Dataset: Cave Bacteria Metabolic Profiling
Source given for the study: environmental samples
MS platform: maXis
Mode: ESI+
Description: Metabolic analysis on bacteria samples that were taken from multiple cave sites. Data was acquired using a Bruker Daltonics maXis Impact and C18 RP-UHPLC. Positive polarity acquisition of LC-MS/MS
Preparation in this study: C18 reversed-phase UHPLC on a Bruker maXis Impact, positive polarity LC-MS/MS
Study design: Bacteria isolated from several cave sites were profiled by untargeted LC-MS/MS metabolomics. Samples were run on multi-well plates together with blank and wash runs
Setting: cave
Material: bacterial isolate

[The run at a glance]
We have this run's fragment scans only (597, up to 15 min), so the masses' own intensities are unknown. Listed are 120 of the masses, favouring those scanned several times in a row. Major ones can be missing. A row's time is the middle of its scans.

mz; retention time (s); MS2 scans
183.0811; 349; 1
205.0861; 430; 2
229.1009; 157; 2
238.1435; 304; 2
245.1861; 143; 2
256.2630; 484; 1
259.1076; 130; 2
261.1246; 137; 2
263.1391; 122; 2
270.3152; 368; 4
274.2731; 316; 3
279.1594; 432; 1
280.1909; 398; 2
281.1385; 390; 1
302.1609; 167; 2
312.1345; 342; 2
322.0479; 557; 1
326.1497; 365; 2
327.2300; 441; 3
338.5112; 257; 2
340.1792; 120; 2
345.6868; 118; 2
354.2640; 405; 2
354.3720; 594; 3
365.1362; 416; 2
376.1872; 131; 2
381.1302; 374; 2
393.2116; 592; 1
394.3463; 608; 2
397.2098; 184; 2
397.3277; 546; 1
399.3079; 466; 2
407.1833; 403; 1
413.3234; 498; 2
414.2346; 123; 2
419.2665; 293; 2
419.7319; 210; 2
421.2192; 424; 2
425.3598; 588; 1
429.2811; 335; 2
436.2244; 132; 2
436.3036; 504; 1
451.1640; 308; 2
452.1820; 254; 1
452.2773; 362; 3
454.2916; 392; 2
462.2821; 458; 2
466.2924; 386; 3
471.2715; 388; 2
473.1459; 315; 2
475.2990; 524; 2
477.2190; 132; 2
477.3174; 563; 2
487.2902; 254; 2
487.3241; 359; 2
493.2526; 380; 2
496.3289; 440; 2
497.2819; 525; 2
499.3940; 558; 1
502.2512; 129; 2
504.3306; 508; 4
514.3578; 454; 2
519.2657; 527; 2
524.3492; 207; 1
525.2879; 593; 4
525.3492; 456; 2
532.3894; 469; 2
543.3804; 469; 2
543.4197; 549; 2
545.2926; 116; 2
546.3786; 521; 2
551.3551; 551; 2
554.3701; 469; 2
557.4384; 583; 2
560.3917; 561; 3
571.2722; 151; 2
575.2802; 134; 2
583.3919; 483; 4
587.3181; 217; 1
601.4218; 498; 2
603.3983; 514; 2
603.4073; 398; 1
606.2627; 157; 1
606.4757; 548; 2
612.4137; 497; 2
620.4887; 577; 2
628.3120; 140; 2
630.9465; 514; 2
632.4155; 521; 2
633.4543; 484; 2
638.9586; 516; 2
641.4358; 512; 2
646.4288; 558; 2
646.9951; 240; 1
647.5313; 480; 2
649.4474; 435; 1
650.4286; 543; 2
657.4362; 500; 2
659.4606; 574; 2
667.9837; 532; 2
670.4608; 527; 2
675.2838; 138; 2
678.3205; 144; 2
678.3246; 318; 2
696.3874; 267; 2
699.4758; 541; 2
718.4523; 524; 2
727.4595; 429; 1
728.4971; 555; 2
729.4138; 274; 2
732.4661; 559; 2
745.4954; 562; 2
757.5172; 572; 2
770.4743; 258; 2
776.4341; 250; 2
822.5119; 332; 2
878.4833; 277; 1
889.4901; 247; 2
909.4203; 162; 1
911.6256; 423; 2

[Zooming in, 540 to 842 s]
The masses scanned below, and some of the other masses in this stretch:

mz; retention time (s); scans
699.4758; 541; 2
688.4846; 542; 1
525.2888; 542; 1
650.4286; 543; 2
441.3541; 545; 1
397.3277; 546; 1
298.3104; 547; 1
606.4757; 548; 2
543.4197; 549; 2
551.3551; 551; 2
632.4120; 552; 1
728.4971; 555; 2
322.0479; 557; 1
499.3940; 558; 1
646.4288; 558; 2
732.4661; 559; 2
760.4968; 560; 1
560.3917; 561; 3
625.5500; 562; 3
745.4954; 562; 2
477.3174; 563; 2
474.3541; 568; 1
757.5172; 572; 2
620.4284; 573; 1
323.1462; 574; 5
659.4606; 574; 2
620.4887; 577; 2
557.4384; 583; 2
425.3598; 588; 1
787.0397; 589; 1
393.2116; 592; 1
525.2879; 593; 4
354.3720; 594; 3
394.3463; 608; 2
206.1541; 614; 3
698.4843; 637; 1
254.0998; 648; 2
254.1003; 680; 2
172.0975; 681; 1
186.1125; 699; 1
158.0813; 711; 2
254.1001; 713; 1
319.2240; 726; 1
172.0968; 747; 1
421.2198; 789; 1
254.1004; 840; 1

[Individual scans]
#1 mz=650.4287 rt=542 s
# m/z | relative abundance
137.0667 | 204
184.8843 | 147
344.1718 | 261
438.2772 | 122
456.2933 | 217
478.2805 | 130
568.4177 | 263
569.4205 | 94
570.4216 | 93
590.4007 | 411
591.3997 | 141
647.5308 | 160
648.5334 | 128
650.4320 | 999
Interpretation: Likely formula C34H61NO9 ([M+Na]+, ion C34H61NNaO9+). A better scan would help confirm this. Confidence 0.75.
Peak formulas, by exact mass: m/z 478.2805 C24H41NNaO7+ (loss of C10H20O2); m/z 590.4007 C32H57NNaO7+ (loss of C2H4O2); m/z 650.4320 C34H61NNaO9+ precursor

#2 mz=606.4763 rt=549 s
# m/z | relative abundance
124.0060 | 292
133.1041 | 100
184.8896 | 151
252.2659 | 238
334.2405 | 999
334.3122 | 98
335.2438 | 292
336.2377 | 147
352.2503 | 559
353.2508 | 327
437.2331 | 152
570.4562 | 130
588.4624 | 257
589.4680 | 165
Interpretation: Ion formula probably C33H68NO6S+. Confidence 0.53.
Peak formulas, by exact mass: m/z 124.0060 C2H6NO3S+; m/z 133.1041 C7H17S+; m/z 252.2659 C17H34N+; m/z 334.2405 C17H36NO3S+; m/z 336.2377 C16H34NO6+; m/z 352.2503 C17H38NO4S+; m/z 570.4562 C33H64NO4S+ (loss of 2 H2O); m/z 588.4624 C33H66NO5S+ (loss of H2O)
Possible structures for C33H67NO6S [M+H]+ (probability): CCCCCCCCCCCCCCC(O)C(=O)NC(CS(=O)(=O)O)C(O)CCCCCCCCCCCCCC: 0.15; none of these: 0.85

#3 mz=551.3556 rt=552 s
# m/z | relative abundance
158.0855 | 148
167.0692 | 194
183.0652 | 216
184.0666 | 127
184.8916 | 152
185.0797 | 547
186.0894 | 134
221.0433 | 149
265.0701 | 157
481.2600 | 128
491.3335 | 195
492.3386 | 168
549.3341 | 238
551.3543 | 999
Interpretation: Likely formula C29H52O8 ([M+Na]+, ion C29H52NaO8+). A better scan would help confirm this. Confidence 0.79.
Peak formulas, by exact mass: m/z 183.0652 C9H11O4+; m/z 491.3335 C27H48NaO6+ (loss of C2H4O2); m/z 551.3543 C29H52NaO8+ precursor

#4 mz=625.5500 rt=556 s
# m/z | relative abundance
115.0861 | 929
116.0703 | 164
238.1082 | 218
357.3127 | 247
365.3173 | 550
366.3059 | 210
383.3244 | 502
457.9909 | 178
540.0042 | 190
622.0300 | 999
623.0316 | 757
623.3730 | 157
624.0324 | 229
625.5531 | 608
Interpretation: The ion is C37H73N2O5+.

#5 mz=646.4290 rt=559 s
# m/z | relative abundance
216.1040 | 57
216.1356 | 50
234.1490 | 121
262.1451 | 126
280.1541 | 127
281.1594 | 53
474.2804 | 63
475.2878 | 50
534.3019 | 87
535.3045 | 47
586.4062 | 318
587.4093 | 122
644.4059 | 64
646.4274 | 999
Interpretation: Likely formula C35H61NO8 ([M+Na]+, ion C35H61NNaO8+). A better scan would help confirm this. Confidence 0.70.
Peak formulas, by exact mass: m/z 216.1040 C13H14NO2+; m/z 216.1356 C12H19NNaO+; m/z 262.1451 C15H20NO3+; m/z 474.2804 C25H41NNaO6+ (loss of C10H20O2); m/z 534.3019 C27H45NNaO8+ (loss of C8H16); m/z 586.4062 C33H57NNaO6+ (loss of C2H4O2); m/z 646.4274 C35H61NNaO8+ precursor

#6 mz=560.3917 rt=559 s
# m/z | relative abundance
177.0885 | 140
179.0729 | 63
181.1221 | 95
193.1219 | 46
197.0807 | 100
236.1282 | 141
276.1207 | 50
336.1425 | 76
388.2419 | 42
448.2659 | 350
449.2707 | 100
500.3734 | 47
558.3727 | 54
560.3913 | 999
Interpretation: Ion formula probably C31H55NNaO6+. A better scan would help confirm this. Confidence 0.69.
Peak formulas, by exact mass: m/z 177.0885 C9H14NaO2+; m/z 336.1425 C15H23NNaO6+; m/z 388.2419 C21H35NNaO4+ (loss of C10H20O2); m/z 448.2659 C23H39NNaO6+ (loss of C8H16); m/z 560.3913 C31H55NNaO6+ precursor

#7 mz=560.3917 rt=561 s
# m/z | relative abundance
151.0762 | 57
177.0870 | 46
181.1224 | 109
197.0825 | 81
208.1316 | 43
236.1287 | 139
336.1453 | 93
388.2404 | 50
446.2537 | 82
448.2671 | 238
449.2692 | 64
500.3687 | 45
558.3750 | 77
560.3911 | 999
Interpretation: Ion formula probably C31H55NNaO6+. A better scan would help confirm this. Confidence 0.71.
Peak formulas, by exact mass: m/z 151.0762 C9H11O2+; m/z 177.0870 C9H14NaO2+; m/z 181.1224 C11H17O2+; m/z 197.0825 C10H13O4+; m/z 236.1287 C13H18NO3+; m/z 336.1453 C15H23NNaO6+; m/z 446.2537 C23H37NNaO6+ (loss of C8H18); m/z 448.2671 C23H39NNaO6+ (loss of C8H16); m/z 500.3687 C29H51NNaO4+ (loss of C2H4O2); m/z 560.3911 C31H55NNaO6+ precursor

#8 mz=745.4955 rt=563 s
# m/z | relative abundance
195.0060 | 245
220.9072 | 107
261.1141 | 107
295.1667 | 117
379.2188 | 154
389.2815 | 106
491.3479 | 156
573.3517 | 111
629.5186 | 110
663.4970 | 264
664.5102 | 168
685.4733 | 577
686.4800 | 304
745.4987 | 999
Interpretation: Likely formula C38H75O10P ([M+Na]+, ion C38H75NaO10P+). A better scan would help confirm this. Confidence 0.77.
Peak formulas, by exact mass: m/z 261.1141 C15H17O4+; m/z 573.3517 C28H55NaO8P+ (loss of C10H20O2); m/z 629.5186 C35H75NaO5P+ (loss of C3O5); m/z 685.4733 C36H71NaO8P+ (loss of C2H4O2); m/z 745.4987 C38H75NaO10P+ precursor

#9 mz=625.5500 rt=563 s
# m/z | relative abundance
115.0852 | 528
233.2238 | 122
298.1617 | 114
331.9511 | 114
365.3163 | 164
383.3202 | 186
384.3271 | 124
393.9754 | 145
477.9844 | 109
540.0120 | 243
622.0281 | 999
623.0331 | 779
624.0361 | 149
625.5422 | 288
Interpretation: The ion is C37H73N2O5+. Much of the strong signal is not assigned to this ion.

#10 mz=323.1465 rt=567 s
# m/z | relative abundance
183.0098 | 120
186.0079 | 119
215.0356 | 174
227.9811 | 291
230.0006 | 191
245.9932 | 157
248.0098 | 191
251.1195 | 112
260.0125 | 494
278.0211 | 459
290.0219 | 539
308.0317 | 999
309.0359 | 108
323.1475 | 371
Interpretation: No confident match or formula.

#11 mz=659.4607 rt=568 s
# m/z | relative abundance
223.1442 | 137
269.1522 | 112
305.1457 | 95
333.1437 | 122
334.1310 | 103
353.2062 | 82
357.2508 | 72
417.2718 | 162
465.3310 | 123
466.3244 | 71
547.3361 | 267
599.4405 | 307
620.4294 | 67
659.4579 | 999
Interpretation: Likely formula C36H64N2O7 ([M+Na]+, ion C36H64N2NaO7+). A better scan would help confirm this. Confidence 0.84.
Peak formulas, by exact mass: m/z 305.1457 C14H22N2NaO4+; m/z 334.1310 C17H20NO6+; m/z 466.3244 C28H45NNaO3+ (loss of C8H19NO4); m/z 547.3361 C28H48N2NaO7+ (loss of C8H16); m/z 599.4405 C34H60N2NaO5+ (loss of C2H4O2); m/z 659.4579 C36H64N2NaO7+ precursor

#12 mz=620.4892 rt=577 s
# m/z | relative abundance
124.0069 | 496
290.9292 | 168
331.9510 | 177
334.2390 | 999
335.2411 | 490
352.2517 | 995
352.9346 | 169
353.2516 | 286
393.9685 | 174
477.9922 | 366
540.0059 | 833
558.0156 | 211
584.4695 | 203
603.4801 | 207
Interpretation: Mass differences fit 2 H2O to 584.4695.

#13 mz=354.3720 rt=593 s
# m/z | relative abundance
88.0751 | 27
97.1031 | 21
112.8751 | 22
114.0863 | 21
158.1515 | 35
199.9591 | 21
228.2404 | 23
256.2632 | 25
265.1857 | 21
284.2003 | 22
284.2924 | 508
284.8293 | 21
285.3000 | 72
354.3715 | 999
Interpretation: Likely formula C23H47NO ([M+H]+, ion C23H48NO+). Confidence 0.87.
Peak formulas, by exact mass: m/z 88.0751 C4H10NO+; m/z 97.1031 C7H13+; m/z 256.2632 C16H34NO+ (loss of C7H14); m/z 284.2924 C18H38NO+ (loss of C5H10)

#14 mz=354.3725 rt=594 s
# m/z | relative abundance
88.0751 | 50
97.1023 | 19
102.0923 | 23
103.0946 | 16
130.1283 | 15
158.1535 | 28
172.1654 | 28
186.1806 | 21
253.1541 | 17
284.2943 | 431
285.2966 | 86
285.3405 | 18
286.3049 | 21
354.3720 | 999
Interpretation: Likely amylamine-C18:0, CCCCCCCCCCCCCCCCCC(=O)NCCCCC or a close isomer (C23H47NO, [M+H]+). Confidence 0.75. Likely class: Fatty Acyls.
Peak formulas, by exact mass: m/z 88.0751 C4H10NO+; m/z 97.1023 C7H13+; m/z 102.0923 C5H12NO+; m/z 158.1535 C9H20NO+ (loss of C14H28); m/z 284.2943 C18H38NO+ (loss of C5H10); m/z 354.3720 C23H48NO+ precursor
Possible structures for C23H47NO [M+H]+ (probability): amylamine-C18:0, CCCCCCCCCCCCCCCCCC(=O)NCCCCC: 0.14; N-(3-methylbutyl)octadecanamide, CCCCCCCCCCCCCCCCCC(=O)NCCC(C)C: 0.12; none of these: 0.74

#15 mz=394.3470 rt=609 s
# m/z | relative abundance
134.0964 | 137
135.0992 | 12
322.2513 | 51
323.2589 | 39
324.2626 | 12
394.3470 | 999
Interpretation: Likely DODPA, CC(C)(C)CC(C)(C)c1ccc(Nc2ccc(C(C)(C)CC(C)(C)C)cc2)cc1 (C28H43N, [M+H]+). Confidence 0.71. Likely class: Benzene and substituted derivatives.
Peak formulas, by exact mass: m/z 134.0964 C9H12N+; m/z 322.2513 C23H32N+ (*C(C)(C)c1ccc(Nc2ccc(C(C)(C)CC(C)(C)C)cc2)cc1); m/z 394.3470 C28H44N+ precursor
Possible structures for C28H43N [M+H]+ (probability): DODPA, CC(C)(C)CC(C)(C)c1ccc(Nc2ccc(C(C)(C)CC(C)(C)C)cc2)cc1: 0.71; CCCCCC(C)(C)c1ccc(Nc2ccc(C(C)(C)CCCCC)cc2)cc1: 0.12; CCC(C)(C)C(C)(C)c1ccc(Nc2ccc(C(C)(C)C(C)(C)CC)cc2)cc1: 0.04; none of these: 0.13

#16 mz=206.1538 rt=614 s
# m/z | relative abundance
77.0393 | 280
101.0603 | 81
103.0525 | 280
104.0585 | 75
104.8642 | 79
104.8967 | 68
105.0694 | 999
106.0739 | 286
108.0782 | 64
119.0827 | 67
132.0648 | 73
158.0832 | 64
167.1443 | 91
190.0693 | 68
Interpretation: Ion formula probably C13H20NO+. Confidence 0.84. Likely class: Benzene and substituted derivatives.
Peak formulas, by exact mass: m/z 77.0393 C6H5+ (loss of C7H15NO); m/z 103.0525 C8H7+ (loss of C5H13NO); m/z 105.0694 C8H9+ (loss of C5H11NO); m/z 167.1443 C11H19O+ (loss of C2HN)

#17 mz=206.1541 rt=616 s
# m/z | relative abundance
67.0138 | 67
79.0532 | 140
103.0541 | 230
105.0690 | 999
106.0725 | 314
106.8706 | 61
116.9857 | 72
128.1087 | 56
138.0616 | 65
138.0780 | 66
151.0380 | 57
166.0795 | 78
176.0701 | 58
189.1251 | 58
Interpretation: Ion formula probably C13H20NO+. Confidence 0.84.
Peak formulas, by exact mass: m/z 79.0532 C6H7+ (loss of C7H13NO); m/z 103.0541 C8H7+ (loss of C5H13NO); m/z 105.0690 C8H9+ (loss of C5H11NO); m/z 128.1087 C7H14NO+ (loss of C6H6)

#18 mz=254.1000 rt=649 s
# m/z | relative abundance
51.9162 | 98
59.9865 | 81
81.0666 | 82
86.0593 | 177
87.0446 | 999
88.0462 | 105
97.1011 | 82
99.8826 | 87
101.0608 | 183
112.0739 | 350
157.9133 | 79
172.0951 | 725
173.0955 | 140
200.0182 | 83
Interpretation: Likely formula C10H17NO5 ([M+Na]+, ion C10H17NNaO5+). Confidence 0.75. Likely class: Carboxylic acids and derivatives. A better scan would help confirm this.
Peak formulas, by exact mass: m/z 86.0593 C4H8NO+ (loss of C6H9NaO4); m/z 87.0446 C4H7O2+ (loss of C6H10NNaO3); m/z 97.1011 C7H13+ (loss of C3H4NNaO5); m/z 101.0608 C5H9O2+ (loss of C5H8NNaO3)
Possible structures for C10H17NO5 [M+Na]+ (probability): 2-[acetyl(2-acetyloxyethyl)amino]ethyl acetate, CC(=O)OCCN(CCOC(C)=O)C(C)=O: 0.37; none of these: 0.63

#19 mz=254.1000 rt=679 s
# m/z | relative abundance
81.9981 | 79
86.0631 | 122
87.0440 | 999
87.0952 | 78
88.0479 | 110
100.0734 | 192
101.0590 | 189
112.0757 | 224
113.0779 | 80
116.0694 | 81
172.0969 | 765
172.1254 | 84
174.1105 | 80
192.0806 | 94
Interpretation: Likely formula C10H17NO5 ([M+Na]+, ion C10H17NNaO5+). Confidence 0.75. Likely class: Carboxylic acids and derivatives. A better scan would help confirm this.
Peak formulas, by exact mass: m/z 87.0440 C4H7O2+ (loss of C6H10NNaO3); m/z 101.0590 C5H9O2+ (loss of C5H8NNaO3); m/z 112.0757 C6H10NO+ (loss of C4H7NaO4); m/z 116.0694 C5H10NO2+ (loss of C5H7NaO3); m/z 172.0969 C8H14NO3+ (loss of C2H3NaO2)
Possible structures for C10H17NO5 [M+Na]+ (probability): 2-[acetyl(2-acetyloxyethyl)amino]ethyl acetate, CC(=O)OCCN(CCOC(C)=O)C(C)=O: 0.37; none of these: 0.63

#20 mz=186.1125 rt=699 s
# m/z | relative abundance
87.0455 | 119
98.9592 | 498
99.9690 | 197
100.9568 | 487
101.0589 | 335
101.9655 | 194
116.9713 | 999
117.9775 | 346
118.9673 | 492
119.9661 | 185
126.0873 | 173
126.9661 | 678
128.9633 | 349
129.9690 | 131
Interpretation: Ion formula probably C9H16NO3+. The call may need more than this one scan. Much of the strong signal is not assigned to this ion.

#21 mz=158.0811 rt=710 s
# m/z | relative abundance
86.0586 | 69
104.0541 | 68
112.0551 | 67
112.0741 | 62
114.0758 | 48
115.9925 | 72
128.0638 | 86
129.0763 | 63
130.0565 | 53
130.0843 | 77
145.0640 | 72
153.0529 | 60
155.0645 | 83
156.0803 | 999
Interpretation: The ion is C7H12NO3+. A better scan would help confirm this. Much of the strong signal is not assigned to this ion.

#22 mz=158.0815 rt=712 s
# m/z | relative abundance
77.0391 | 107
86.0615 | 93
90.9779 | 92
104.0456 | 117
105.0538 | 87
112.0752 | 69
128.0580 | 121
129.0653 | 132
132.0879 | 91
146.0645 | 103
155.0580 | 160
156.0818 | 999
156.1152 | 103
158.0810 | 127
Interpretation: The ion is C7H12NO3+. A better scan would help confirm this. Much of the strong signal is not assigned to this ion.

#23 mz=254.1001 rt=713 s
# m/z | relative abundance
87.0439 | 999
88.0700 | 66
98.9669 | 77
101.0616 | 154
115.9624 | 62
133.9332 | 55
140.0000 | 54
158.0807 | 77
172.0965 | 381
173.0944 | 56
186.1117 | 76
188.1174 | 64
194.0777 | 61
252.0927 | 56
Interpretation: [M+Na]+ of C10H17NO5; best candidate, uncertain: 2-[acetyl(2-acetyloxyethyl)amino]ethyl acetate, CC(=O)OCCN(CCOC(C)=O)C(C)=O. A better scan would help confirm this. Confidence 0.59.
Peak formulas, by exact mass: m/z 87.0439 C4H7O2+ (loss of C6H10NNaO3); m/z 101.0616 C5H9O2+ (loss of C5H8NNaO3); m/z 194.0777 C8H13NNaO3+ (loss of C2H4O2)
Possible structures for C10H17NO5 [M+Na]+ (probability): 2-[acetyl(2-acetyloxyethyl)amino]ethyl acetate, CC(=O)OCCN(CCOC(C)=O)C(C)=O: 0.59; none of these: 0.41

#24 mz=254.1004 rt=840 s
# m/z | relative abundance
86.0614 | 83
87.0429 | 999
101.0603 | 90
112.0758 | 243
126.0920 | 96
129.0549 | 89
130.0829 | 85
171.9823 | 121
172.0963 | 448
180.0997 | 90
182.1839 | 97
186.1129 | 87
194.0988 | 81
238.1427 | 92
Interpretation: The ion is C10H17NNaO5+. This ion alone may not settle the call. Confidence 0.92.
Peak formulas, by exact mass: m/z 86.0614 C4H8NO+ (loss of C6H9NaO4); m/z 87.0429 C4H7O2+ (loss of C6H10NNaO3); m/z 101.0603 C5H9O2+ (loss of C5H8NNaO3); m/z 112.0758 C6H10NO+ (loss of C4H7NaO4); m/z 126.0920 C7H12NO+ (loss of C3H5NaO4); m/z 129.0549 C6H9O3+ (loss of C4H8NNaO2); m/z 180.0997 C8H15NNaO2+ (loss of C2H2O3); m/z 186.1129 C9H16NO3+ (loss of CHNaO2)

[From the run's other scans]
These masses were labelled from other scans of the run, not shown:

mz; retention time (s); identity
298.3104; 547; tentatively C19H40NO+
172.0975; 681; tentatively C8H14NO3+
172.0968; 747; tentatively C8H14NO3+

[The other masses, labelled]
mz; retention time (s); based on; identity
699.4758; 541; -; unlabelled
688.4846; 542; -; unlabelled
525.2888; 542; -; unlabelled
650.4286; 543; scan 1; probably C34H61NO9 [M+Na]+
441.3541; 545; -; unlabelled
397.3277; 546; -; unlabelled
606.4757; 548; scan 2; tentatively C33H68NO6S+
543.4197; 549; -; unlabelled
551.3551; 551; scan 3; probably C29H52O8 [M+Na]+
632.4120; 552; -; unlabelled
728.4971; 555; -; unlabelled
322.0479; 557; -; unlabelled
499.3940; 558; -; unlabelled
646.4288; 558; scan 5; probably C35H61NO8 [M+Na]+
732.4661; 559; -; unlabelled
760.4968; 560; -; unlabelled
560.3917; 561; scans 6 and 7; tentatively C31H55NNaO6+
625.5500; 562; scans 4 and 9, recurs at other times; probably C37H73N2O5+ (perhaps background, or a peak's tail)
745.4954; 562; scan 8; probably C38H75O10P [M+Na]+
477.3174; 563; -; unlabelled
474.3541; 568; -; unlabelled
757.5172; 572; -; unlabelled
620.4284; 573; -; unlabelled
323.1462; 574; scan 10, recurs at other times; unlabelled (perhaps background, or a peak's tail)
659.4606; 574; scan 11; probably C36H64N2O7 [M+Na]+
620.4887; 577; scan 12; unlabelled
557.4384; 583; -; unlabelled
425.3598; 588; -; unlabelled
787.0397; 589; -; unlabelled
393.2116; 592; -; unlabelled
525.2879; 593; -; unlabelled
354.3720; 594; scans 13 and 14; likely amylamine-C18:0 or an isomer, C23H47NO [M+H]+
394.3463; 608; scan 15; likely DODPA, C28H43N [M+H]+, usually a lab contaminant
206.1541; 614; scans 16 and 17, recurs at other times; tentatively C13H20NO+ (perhaps background, or a peak's tail)
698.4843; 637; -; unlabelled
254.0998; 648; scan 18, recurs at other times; probably C10H17NO5 [M+Na]+ (perhaps background, or a peak's tail)
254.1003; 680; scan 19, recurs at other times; probably C10H17NO5 [M+Na]+ (perhaps background, or a peak's tail)
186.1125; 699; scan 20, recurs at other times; tentatively C9H16NO3+ (the spectrum may be mixed) (perhaps background, or a peak's tail)
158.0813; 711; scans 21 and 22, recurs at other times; probably C7H12NO3+ (the spectrum may be mixed) (perhaps background, or a peak's tail)
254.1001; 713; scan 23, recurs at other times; tentatively 2-[acetyl(2-acetyloxyethyl)amino]ethyl acetate, C10H17NO5 [M+Na]+, usually a lab contaminant (perhaps background, or a peak's tail)
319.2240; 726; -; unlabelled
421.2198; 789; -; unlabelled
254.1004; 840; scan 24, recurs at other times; probably C10H17NNaO5+ (perhaps background, or a peak's tail)